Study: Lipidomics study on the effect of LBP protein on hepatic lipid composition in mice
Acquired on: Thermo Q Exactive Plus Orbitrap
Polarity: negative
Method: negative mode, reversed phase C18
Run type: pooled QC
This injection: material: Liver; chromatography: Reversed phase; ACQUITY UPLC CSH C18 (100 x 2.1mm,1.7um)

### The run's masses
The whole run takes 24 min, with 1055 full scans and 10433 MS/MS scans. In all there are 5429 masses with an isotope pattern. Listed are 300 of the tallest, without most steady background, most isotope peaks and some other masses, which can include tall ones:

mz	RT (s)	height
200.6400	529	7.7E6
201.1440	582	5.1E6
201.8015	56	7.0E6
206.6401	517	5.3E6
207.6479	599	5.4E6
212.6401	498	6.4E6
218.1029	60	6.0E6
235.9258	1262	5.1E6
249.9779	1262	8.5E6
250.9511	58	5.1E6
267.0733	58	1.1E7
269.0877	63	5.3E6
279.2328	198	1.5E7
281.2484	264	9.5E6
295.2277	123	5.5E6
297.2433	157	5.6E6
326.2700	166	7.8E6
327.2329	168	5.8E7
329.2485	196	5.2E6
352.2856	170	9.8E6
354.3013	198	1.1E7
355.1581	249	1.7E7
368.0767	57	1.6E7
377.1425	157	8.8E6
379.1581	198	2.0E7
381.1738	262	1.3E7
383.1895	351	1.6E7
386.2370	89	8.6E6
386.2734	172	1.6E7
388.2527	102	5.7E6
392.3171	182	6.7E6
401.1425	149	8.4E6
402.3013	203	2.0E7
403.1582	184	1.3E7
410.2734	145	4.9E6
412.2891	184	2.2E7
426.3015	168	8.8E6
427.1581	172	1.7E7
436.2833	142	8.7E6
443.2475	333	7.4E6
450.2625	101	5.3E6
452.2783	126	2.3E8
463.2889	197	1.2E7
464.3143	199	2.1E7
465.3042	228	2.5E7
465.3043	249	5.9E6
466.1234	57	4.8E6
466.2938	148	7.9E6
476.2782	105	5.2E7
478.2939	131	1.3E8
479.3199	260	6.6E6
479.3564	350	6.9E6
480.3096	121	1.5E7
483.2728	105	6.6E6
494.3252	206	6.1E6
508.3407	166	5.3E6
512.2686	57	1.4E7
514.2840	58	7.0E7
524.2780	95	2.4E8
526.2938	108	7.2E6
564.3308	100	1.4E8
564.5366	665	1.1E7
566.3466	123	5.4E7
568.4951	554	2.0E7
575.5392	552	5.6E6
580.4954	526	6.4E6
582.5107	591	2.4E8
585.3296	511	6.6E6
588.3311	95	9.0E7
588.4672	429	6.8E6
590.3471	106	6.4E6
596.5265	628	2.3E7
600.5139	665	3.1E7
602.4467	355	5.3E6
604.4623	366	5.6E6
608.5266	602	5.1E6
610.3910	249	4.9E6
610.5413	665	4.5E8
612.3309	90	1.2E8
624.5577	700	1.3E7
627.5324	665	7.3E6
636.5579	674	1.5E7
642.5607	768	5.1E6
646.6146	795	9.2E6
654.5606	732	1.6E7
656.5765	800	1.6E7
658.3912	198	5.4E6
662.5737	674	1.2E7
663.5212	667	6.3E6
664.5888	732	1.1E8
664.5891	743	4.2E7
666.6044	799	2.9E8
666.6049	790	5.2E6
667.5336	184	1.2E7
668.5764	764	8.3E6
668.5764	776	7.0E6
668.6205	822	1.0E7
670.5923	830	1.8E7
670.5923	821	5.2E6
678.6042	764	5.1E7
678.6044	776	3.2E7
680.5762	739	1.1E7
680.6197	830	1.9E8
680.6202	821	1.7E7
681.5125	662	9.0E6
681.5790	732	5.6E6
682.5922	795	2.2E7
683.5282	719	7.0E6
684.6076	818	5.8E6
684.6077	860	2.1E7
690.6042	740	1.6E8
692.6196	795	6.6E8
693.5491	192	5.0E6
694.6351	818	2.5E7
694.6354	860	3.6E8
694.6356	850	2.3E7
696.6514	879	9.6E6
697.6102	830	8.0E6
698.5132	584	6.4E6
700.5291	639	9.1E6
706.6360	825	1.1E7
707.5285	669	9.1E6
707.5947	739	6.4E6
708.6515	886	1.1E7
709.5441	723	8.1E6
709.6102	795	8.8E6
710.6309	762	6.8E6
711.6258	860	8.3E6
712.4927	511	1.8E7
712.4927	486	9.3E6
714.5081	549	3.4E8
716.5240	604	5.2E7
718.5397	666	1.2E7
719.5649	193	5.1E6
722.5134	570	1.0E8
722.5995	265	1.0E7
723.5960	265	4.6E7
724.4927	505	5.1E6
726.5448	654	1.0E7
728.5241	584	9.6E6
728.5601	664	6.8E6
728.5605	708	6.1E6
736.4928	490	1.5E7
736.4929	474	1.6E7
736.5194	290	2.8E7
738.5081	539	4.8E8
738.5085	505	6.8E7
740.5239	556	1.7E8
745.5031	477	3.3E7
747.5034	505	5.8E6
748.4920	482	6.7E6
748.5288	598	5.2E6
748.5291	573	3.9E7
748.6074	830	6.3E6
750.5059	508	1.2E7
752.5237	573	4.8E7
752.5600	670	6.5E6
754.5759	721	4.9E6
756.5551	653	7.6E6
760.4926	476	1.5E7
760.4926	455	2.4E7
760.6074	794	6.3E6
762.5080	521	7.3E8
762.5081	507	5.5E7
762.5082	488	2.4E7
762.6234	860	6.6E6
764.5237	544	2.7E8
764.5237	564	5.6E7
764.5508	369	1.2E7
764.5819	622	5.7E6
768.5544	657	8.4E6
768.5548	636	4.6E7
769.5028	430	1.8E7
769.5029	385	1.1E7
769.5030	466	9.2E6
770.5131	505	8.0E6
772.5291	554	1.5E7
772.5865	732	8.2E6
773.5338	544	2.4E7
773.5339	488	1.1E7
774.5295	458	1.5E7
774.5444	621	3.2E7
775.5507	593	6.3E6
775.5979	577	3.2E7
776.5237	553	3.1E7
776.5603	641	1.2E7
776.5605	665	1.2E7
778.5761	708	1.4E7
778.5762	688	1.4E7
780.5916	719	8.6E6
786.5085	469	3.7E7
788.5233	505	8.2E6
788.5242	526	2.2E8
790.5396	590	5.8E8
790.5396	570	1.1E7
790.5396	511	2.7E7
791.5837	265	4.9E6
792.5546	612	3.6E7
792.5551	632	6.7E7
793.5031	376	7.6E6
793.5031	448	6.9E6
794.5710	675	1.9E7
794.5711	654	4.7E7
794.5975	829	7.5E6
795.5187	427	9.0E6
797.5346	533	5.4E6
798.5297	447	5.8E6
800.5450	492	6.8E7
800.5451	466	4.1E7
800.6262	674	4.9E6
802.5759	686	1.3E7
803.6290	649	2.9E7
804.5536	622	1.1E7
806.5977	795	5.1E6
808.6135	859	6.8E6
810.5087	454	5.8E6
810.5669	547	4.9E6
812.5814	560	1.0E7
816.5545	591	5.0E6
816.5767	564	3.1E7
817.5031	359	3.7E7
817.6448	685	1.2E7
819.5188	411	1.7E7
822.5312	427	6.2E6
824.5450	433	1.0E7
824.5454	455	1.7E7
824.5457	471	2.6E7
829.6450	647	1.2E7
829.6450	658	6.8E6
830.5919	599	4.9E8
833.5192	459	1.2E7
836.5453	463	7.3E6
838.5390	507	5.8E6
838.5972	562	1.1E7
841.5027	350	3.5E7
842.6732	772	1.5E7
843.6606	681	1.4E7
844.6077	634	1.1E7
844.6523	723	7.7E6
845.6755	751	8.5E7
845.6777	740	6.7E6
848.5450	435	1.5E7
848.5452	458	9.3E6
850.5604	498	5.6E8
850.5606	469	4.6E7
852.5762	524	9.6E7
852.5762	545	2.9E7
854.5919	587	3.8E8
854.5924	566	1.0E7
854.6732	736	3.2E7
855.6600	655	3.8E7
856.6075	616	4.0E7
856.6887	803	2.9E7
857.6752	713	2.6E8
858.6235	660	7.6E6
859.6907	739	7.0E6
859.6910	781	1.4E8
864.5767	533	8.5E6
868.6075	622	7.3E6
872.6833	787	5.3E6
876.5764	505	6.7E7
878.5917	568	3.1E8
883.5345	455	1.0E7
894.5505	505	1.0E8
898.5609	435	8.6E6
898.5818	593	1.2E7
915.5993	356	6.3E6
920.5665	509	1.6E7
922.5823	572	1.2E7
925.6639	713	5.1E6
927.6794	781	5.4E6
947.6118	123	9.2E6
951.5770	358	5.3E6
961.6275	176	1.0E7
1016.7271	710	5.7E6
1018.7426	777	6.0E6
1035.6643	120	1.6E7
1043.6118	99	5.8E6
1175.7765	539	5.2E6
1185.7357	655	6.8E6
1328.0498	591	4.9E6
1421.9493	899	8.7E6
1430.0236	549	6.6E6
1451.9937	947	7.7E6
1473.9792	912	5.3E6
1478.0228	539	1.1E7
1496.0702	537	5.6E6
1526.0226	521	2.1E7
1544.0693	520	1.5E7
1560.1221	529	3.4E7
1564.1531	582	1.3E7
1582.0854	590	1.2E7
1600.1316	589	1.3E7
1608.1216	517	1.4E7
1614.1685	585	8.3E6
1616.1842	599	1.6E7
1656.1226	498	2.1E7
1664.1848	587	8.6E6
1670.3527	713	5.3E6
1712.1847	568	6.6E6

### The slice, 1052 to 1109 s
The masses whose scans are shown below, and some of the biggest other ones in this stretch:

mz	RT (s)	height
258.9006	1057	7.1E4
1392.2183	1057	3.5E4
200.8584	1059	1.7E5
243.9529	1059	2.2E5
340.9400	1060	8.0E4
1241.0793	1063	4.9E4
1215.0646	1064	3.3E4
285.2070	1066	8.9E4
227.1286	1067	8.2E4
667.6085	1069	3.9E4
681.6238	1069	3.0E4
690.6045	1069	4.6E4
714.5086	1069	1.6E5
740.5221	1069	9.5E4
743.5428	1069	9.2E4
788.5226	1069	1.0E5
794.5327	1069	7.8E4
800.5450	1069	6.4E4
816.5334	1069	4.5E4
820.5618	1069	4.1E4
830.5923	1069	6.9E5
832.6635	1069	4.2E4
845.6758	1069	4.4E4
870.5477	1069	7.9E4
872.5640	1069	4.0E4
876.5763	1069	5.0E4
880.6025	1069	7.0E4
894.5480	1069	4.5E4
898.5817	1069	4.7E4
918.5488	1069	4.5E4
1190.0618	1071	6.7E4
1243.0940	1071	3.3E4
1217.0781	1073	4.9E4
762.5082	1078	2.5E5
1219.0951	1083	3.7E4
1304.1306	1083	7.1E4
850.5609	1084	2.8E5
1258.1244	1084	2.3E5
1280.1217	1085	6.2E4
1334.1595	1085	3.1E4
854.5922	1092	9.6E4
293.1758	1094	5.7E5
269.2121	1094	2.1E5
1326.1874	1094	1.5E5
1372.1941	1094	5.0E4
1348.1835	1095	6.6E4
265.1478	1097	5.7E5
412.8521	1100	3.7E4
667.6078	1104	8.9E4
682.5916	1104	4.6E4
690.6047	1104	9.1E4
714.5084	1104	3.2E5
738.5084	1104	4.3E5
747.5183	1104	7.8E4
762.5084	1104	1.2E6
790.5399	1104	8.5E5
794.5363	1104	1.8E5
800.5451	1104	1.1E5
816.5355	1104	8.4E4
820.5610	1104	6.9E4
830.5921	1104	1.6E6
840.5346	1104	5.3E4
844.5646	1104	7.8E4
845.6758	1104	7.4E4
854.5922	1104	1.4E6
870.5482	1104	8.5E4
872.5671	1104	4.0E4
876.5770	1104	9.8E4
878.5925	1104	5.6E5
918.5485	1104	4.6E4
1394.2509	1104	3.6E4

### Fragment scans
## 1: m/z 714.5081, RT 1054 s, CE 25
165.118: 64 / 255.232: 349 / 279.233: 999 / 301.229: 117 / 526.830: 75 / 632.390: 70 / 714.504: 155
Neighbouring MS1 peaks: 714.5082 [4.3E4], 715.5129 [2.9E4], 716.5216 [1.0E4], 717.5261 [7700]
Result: Likely formula C39H74NO8P ([M-H]-, ion C39H73NO8P-). (p = 0.96). Class: Glycerophospholipids.
Assigned peaks:
- m/z 714.504 C39H73NO8P- precursor
- m/z 279.233 C18H31O2-
- m/z 255.232 C16H31O2-

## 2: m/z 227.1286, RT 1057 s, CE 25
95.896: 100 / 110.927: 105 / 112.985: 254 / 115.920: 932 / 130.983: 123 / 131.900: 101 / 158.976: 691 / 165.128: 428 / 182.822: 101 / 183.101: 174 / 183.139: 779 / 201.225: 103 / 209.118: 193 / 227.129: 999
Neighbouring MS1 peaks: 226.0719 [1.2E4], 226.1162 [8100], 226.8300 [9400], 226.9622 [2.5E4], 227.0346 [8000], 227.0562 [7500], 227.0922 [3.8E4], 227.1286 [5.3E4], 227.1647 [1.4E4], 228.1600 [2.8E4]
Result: Composition C12H19O4-; not identified further. The spectrum may be mixed.

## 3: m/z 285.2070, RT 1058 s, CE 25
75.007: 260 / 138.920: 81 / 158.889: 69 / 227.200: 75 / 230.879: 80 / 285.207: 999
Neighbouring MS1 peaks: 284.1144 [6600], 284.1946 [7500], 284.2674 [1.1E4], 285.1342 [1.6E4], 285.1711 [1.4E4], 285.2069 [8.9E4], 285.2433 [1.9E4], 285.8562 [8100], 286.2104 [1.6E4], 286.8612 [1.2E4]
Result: Ion formula probably C16H29O4-. A better scan would help confirm this.

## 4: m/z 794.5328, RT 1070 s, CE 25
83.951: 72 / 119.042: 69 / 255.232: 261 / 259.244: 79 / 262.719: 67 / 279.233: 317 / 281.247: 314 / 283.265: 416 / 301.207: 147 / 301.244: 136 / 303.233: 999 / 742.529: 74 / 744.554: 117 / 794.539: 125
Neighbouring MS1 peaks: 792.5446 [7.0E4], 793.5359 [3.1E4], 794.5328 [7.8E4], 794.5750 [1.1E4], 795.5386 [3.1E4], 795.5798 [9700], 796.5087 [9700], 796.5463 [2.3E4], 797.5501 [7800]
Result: Ion formula probably C44H77NO9P-. (p = 0.50).
Assigned peaks:
- m/z 794.539 C44H77NO9P- precursor
- m/z 303.233 C20H31O2-
- m/z 283.265 C18H35O2-
- m/z 281.247 C18H33O2-
- m/z 279.233 C18H31O2-
- m/z 255.232 C16H31O2-

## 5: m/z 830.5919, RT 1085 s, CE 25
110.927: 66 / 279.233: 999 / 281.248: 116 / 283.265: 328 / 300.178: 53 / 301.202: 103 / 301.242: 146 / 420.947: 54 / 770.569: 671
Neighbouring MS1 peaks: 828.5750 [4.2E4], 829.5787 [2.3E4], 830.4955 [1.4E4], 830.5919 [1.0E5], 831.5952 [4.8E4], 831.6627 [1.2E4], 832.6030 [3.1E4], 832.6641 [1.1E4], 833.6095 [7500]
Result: Lipid: PC 36:2 (C44H84NO8P, [M+HCOO]-).
Assigned peaks:
- m/z 770.569 C43H81NO8P- (loss of C2H4O2)
- m/z 301.202 C16H29O5-
- m/z 283.265 C18H35O2-
- m/z 281.248 C18H33O2-
- m/z 279.233 C18H31O2-

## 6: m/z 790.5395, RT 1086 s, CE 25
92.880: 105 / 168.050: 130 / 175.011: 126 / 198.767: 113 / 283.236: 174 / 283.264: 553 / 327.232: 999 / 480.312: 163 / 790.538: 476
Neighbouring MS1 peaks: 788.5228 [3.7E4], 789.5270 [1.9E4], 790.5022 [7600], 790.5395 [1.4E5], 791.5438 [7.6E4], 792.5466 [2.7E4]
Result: Likely formula C45H78NO8P ([M-H]-, ion C45H77NO8P-). (p = 0.96). Class: Glycerophospholipids.
Assigned peaks:
- m/z 790.538 C45H77NO8P- precursor
- m/z 480.312 C30H42NO4-
- m/z 327.232 C22H31O2-
- m/z 283.264 C18H35O2-

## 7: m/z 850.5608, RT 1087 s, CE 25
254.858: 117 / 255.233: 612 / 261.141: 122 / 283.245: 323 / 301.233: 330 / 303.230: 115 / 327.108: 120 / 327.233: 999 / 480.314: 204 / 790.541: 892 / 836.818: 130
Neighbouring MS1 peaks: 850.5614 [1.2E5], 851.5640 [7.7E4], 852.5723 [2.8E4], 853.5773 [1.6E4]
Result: Level 3: PC 16:0_22:6 | C46H80NO8P | [M+HCOO]-. Double-bond positions are not determined.
Assigned peaks:
- m/z 327.233 C22H31O2-
- m/z 255.233 C16H31O2-

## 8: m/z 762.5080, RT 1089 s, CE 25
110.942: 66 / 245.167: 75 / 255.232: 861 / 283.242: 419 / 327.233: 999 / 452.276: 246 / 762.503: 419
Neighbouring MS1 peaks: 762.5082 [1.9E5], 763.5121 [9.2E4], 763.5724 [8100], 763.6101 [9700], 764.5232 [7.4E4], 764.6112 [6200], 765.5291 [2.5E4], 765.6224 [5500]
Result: Likely formula C43H74NO8P ([M-H]-, ion C43H73NO8P-). (p = 1.00). Class: Glycerophospholipids.
Assigned peaks:
- m/z 762.503 C43H73NO8P- precursor
- m/z 327.233 C22H31O2-
- m/z 283.242 C21H31-
- m/z 255.232 C16H31O2-

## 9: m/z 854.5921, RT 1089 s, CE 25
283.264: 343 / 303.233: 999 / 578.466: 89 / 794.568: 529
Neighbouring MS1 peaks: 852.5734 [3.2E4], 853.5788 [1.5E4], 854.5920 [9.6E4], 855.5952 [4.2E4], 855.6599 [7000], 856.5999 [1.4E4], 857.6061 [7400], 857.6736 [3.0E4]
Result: Likely formula C46H84NO8P ([M+HCOO]-, ion C47H85NO10P-). (p = 0.98). Class: Glycerophospholipids.
Assigned peaks:
- m/z 794.568 C45H81NO8P- (loss of C2H4O2)
- m/z 303.233 C20H31O2-
- m/z 283.264 C18H35O2-

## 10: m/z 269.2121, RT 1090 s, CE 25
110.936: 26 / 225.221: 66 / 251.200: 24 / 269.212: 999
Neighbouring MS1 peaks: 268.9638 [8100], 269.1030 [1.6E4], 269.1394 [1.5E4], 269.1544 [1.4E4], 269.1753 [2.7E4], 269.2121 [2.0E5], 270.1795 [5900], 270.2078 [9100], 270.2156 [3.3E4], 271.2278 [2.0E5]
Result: Composition C16H29O3-; not identified further. (p = 0.96).
Assigned peaks:
- m/z 269.212 C16H29O3- precursor
- m/z 225.221 C15H29O- (loss of CO2)

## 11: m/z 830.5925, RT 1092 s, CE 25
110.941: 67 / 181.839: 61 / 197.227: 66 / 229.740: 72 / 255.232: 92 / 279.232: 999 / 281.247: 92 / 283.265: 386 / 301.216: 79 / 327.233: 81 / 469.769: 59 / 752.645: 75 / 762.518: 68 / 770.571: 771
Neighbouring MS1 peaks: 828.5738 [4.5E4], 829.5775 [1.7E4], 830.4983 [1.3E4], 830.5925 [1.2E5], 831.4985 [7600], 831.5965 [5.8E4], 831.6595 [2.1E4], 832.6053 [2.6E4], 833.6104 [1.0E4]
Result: phosphatidylcholine; PC 18:0_18:2; C44H84NO8P; [M+HCOO]-.
Assigned peaks:
- m/z 770.571 C43H81NO8P- (loss of C2H4O2)
- m/z 327.233 C22H31O2-
- m/z 301.216 C20H29O2-
- m/z 279.232 C18H31O2-
- m/z 197.227 C14H29-

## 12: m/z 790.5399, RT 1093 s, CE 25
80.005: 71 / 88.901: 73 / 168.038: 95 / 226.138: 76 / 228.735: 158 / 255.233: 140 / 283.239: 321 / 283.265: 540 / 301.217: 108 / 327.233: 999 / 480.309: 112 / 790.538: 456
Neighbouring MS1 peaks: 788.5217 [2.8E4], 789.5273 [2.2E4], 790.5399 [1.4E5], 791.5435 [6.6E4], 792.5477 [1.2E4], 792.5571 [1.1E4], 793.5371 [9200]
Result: Likely formula C45H78NO8P ([M-H]-, ion C45H77NO8P-). (p = 0.95). Class: Glycerophospholipids.
Assigned peaks:
- m/z 790.538 C45H77NO8P- precursor
- m/z 480.309 C23H47NO7P-
- m/z 327.233 C22H31O2-
- m/z 301.217 C20H29O2-
- m/z 255.233 C16H31O2-

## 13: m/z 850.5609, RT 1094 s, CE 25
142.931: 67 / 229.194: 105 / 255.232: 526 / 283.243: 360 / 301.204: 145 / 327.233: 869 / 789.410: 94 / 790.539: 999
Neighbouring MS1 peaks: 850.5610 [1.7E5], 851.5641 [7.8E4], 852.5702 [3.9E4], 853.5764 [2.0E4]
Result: The fragments point to phosphatidylcholine: PC 16:0_22:6, C46H80NO8P, [M+HCOO]-. Double-bond positions are not determined.
Assigned peaks:
- m/z 790.539 C45H77NO8P- (loss of C2H4O2)
- m/z 327.233 C22H31O2-
- m/z 301.204 C19H27NO2-•
- m/z 283.243 C21H31-
- m/z 255.232 C16H31O2-

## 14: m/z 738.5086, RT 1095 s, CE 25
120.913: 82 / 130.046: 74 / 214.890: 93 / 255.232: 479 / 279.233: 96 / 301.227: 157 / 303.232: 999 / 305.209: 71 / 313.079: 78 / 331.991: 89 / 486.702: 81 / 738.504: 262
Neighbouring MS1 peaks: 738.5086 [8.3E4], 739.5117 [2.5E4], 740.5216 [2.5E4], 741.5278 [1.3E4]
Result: Likely formula C41H74NO8P ([M-H]-, ion C41H73NO8P-). (p = 0.96). Class: Glycerophospholipids.
Assigned peaks:
- m/z 738.504 C41H73NO8P- precursor
- m/z 303.232 C20H31O2-
- m/z 279.233 C18H31O2-
- m/z 255.232 C16H31O2-

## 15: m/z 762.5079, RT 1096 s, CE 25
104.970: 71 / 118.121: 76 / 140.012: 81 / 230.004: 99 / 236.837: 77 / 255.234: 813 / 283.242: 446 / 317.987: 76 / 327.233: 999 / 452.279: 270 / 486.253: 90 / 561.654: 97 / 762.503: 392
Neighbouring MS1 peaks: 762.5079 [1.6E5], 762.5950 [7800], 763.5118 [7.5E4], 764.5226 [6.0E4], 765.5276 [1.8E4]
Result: PE 16:0_22:6, C43H74NO8P, [M-H]-; phosphatidylethanolamine by its class-specific fragments. Chain lengths come from the fragments; sn-positions and double-bond positions are open.
Assigned peaks:
- m/z 762.503 C43H73NO8P- precursor
- m/z 452.279 C21H43NO7P-
- m/z 327.233 C22H31O2-
- m/z 283.242 C21H31-
- m/z 140.012 C2H7NO4P-

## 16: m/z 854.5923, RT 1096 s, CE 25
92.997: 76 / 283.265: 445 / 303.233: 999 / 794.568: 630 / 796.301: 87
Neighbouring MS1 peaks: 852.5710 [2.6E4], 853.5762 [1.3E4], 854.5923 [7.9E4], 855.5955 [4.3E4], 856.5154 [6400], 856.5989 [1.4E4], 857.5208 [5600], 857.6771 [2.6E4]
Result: [M+HCOO]- of PC 18:0_20:4, C46H84NO8P (rule-based lipid annotation). Chain lengths come from the fragments; sn-positions and double-bond positions are open.
Assigned peaks:
- m/z 794.568 C45H81NO8P- (loss of C2H4O2)
- m/z 303.233 C20H31O2-
- m/z 283.265 C18H35O2-

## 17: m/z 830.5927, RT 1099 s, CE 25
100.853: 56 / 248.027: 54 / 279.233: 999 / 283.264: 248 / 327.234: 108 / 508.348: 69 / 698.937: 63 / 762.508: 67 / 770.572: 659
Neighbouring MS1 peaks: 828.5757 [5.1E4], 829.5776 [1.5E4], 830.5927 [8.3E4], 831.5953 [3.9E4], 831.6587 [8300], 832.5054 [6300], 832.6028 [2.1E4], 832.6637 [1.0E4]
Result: [M+HCOO]- of PC 18:0_18:2, C44H84NO8P (rule-based lipid annotation).
Assigned peaks:
- m/z 770.572 C43H81NO8P- (loss of C2H4O2)
- m/z 283.264 C18H35O2-
- m/z 279.233 C18H31O2-

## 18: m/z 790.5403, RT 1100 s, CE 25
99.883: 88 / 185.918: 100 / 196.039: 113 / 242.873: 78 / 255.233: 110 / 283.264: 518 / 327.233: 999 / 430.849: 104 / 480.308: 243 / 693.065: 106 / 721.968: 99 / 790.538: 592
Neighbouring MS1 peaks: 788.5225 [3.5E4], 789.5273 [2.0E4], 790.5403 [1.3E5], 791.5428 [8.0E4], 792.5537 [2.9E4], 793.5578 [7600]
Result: phosphatidylethanolamine; PE 18:0_22:6; C45H78NO8P; [M-H]-.
Assigned peaks:
- m/z 790.538 C45H77NO8P- precursor
- m/z 480.308 C23H47NO7P-
- m/z 327.233 C22H31O2-
- m/z 283.264 C18H35O2-
- m/z 255.233 C16H31O2-
- m/z 196.039 C5H11NO5P-

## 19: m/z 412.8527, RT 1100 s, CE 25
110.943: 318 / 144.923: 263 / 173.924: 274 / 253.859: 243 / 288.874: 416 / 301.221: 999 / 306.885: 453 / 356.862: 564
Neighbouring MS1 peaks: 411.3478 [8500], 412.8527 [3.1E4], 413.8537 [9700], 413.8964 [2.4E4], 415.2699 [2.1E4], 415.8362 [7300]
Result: Reads as inorganic or metal-containing ion. (p = 0.80)

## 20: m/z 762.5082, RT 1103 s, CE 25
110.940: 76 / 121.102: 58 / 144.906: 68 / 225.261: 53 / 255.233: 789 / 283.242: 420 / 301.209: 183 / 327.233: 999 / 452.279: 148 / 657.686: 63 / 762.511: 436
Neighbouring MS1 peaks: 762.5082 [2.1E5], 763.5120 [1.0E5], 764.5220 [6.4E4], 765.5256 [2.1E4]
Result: Likely formula C43H74NO8P ([M-H]-, ion C43H73NO8P-). (p = 0.99). Class: Glycerophospholipids.
Assigned peaks:
- m/z 762.511 C43H73NO8P- precursor
- m/z 452.279 C28H38NO4-
- m/z 327.233 C22H31O2-
- m/z 283.242 C21H31-
- m/z 255.233 C16H31O2-
- m/z 121.102 C9H13-

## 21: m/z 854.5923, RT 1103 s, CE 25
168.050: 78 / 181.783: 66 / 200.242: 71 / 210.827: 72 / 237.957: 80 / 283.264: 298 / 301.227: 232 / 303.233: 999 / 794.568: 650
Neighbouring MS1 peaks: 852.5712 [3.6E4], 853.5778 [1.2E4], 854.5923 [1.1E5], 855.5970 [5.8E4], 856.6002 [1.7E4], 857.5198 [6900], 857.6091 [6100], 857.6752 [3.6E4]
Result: Fragments are those of a phosphatidylcholine. Mass fits PC 18:0_20:4, C46H84NO8P, as [M+HCOO]-.
Assigned peaks:
- m/z 794.568 C45H81NO8P- (loss of C2H4O2)
- m/z 303.233 C20H31O2-
- m/z 283.264 C18H35O2-

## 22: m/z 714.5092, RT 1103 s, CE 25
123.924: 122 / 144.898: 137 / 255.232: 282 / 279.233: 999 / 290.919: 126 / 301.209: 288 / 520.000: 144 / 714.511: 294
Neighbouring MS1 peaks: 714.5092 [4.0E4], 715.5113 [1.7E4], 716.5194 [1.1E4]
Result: A weak lead: PE 34:2, C39H74NO8P, [M-H]-. (p = 0.70).
Assigned peaks:
- m/z 714.511 C39H73NO8P- precursor
- m/z 279.233 C18H31O2-
- m/z 255.232 C16H31O2-

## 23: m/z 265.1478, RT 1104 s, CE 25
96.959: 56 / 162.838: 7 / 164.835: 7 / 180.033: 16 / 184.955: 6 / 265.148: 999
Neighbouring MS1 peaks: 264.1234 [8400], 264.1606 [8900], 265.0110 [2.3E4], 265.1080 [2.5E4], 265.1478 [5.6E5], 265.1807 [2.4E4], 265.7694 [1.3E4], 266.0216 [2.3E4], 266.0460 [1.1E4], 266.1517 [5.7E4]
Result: Likely Dodecyl sulfate, CCCCCCCCCCCCOS(=O)(=O)O or a close isomer (C12H26O4S, [M-H]-). A better scan would help confirm this. (p = 0.79).
Assigned peaks:
- m/z 265.148 C12H25O4S- precursor
- m/z 96.959 HO4S-

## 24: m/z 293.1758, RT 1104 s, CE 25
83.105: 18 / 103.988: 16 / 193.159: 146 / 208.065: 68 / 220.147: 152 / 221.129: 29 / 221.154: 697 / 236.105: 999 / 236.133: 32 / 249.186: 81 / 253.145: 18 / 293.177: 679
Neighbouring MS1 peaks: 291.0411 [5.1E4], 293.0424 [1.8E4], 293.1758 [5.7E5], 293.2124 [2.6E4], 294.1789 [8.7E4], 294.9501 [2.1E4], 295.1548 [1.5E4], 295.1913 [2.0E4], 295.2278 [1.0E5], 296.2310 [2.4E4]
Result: Composition C17H25O4-; not identified further. (p = 1.00).
Assigned peaks:
- m/z 293.177 C17H25O4- precursor
- m/z 249.186 C16H25O2- (loss of CO2)
- m/z 236.105 C13H16O4-•
- m/z 221.154 C14H21O2- (loss of C3H4O2)
- m/z 220.147 C14H20O2-•
- m/z 193.159 C13H21O-

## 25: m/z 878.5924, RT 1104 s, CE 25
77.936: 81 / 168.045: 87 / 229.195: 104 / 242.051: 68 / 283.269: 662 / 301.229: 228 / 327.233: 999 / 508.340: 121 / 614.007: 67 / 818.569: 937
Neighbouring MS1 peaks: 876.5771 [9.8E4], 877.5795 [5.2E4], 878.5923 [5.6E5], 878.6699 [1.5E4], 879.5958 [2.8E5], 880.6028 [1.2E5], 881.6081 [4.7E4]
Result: Likely formula C48H84NO8P ([M+HCOO]-, ion C49H85NO10P-). (p = 0.95). Class: Glycerophospholipids.
Assigned peaks:
- m/z 818.569 C47H81NO8P- (loss of C2H4O2)
- m/z 508.340 C25H51NO7P-
- m/z 327.233 C22H31O2-
- m/z 168.045 C11H6NO-

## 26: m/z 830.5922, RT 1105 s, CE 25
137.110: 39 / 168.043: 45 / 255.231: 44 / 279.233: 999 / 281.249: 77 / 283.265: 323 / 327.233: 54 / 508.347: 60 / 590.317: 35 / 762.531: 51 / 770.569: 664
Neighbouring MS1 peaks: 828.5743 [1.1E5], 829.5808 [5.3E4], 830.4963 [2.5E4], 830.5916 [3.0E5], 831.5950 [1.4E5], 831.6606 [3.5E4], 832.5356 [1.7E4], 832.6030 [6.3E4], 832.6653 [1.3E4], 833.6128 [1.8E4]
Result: PC 18:0_18:2, C44H84NO8P, [M+HCOO]-; phosphatidylcholine by its class-specific fragments. Double-bond positions are not determined.
Assigned peaks:
- m/z 770.569 C43H81NO8P- (loss of C2H4O2)
- m/z 327.233 C22H31O2-
- m/z 283.265 C18H35O2-
- m/z 279.233 C18H31O2-
- m/z 168.043 C4H11NO4P-

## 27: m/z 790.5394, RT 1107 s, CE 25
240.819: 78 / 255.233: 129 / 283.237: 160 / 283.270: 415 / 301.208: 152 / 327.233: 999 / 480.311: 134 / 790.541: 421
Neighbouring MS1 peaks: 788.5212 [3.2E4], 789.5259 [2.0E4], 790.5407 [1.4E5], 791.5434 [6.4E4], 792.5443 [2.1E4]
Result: Likely formula C45H78NO8P ([M-H]-, ion C45H77NO8P-). (p = 0.97). Class: Glycerophospholipids.
Assigned peaks:
- m/z 790.541 C45H77NO8P- precursor
- m/z 480.311 C30H42NO4-
- m/z 327.233 C22H31O2-
- m/z 255.233 C16H31O2-

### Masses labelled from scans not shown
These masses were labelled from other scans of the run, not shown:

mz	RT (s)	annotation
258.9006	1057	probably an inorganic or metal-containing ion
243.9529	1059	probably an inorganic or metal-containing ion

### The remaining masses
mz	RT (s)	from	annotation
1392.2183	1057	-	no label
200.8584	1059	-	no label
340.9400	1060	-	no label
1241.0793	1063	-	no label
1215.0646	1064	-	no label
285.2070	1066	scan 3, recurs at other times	tentatively C16H29O4- (perhaps background, or a peak's tail)
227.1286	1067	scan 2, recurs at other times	probably C12H19O4- (the spectrum may be mixed) (perhaps background, or a peak's tail)
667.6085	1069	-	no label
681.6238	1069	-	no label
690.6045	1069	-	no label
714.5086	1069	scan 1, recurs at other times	probably C39H74NO8P [M-H]- (perhaps background, or a peak's tail)
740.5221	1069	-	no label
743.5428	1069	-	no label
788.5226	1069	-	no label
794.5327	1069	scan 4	tentatively C44H77NO9P-
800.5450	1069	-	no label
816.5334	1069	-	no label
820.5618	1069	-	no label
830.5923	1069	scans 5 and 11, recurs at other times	PC 36:2, C44H84NO8P [M+HCOO]- (perhaps background, or a peak's tail)
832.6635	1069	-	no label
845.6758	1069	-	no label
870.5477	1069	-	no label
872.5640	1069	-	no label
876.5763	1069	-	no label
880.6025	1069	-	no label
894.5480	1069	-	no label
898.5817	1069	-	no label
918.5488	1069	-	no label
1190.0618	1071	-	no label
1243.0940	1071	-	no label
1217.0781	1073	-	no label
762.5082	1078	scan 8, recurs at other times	probably C43H74NO8P [M-H]- (perhaps background, or a peak's tail)
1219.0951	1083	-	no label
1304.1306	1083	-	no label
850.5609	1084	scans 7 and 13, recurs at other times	PC 16:0_22:6, C46H80NO8P [M+HCOO]- (perhaps background, or a peak's tail)
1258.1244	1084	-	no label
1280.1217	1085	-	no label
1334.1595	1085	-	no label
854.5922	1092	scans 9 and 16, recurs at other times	PC 18:0_20:4, C46H84NO8P [M+HCOO]- (perhaps background, or a peak's tail)
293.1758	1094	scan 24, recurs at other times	C17H25O4- (perhaps background, or a peak's tail)
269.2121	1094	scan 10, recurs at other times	C16H29O3- (perhaps background, or a peak's tail)
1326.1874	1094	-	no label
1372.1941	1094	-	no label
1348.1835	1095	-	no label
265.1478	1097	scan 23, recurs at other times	likely Dodecyl sulfate or an isomer, C12H26O4S [M-H]-, usually a lab contaminant (perhaps background, or a peak's tail)
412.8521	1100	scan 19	probably an inorganic or metal-containing ion
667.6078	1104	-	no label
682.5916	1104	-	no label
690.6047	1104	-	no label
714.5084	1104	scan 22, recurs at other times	tentatively PE 34:2, C39H74NO8P [M-H]- (perhaps background, or a peak's tail)
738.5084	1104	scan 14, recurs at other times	probably C41H74NO8P [M-H]- (perhaps background, or a peak's tail)
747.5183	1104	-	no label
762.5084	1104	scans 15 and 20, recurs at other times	PE 16:0_22:6, C43H74NO8P [M-H]- (perhaps background, or a peak's tail)
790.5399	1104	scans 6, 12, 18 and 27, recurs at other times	PE 18:0_22:6, C45H78NO8P [M-H]- (perhaps background, or a peak's tail)
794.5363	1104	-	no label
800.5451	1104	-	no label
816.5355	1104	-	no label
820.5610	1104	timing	probably [M+Cl]- of the molecule that gives 830.5921 (PC 18:0_18:2)
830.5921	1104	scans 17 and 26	PC 18:0_18:2, C44H84NO8P [M+HCOO]-
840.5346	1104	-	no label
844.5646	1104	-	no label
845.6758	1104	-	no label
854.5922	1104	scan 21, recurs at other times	PC 18:0_20:4, C46H84NO8P [M+HCOO]- (perhaps background, or a peak's tail)
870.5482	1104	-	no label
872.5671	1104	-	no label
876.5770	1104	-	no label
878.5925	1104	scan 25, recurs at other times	probably C48H84NO8P [M+HCOO]- (perhaps background, or a peak's tail)
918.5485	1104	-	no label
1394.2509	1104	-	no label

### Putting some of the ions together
- At 1104 s, 2 masses probably come from one molecule, PC 18:0_18:2 (C44H84NO8P): 830.5921 [M+HCOO]- and 820.5610 [M+Cl]-.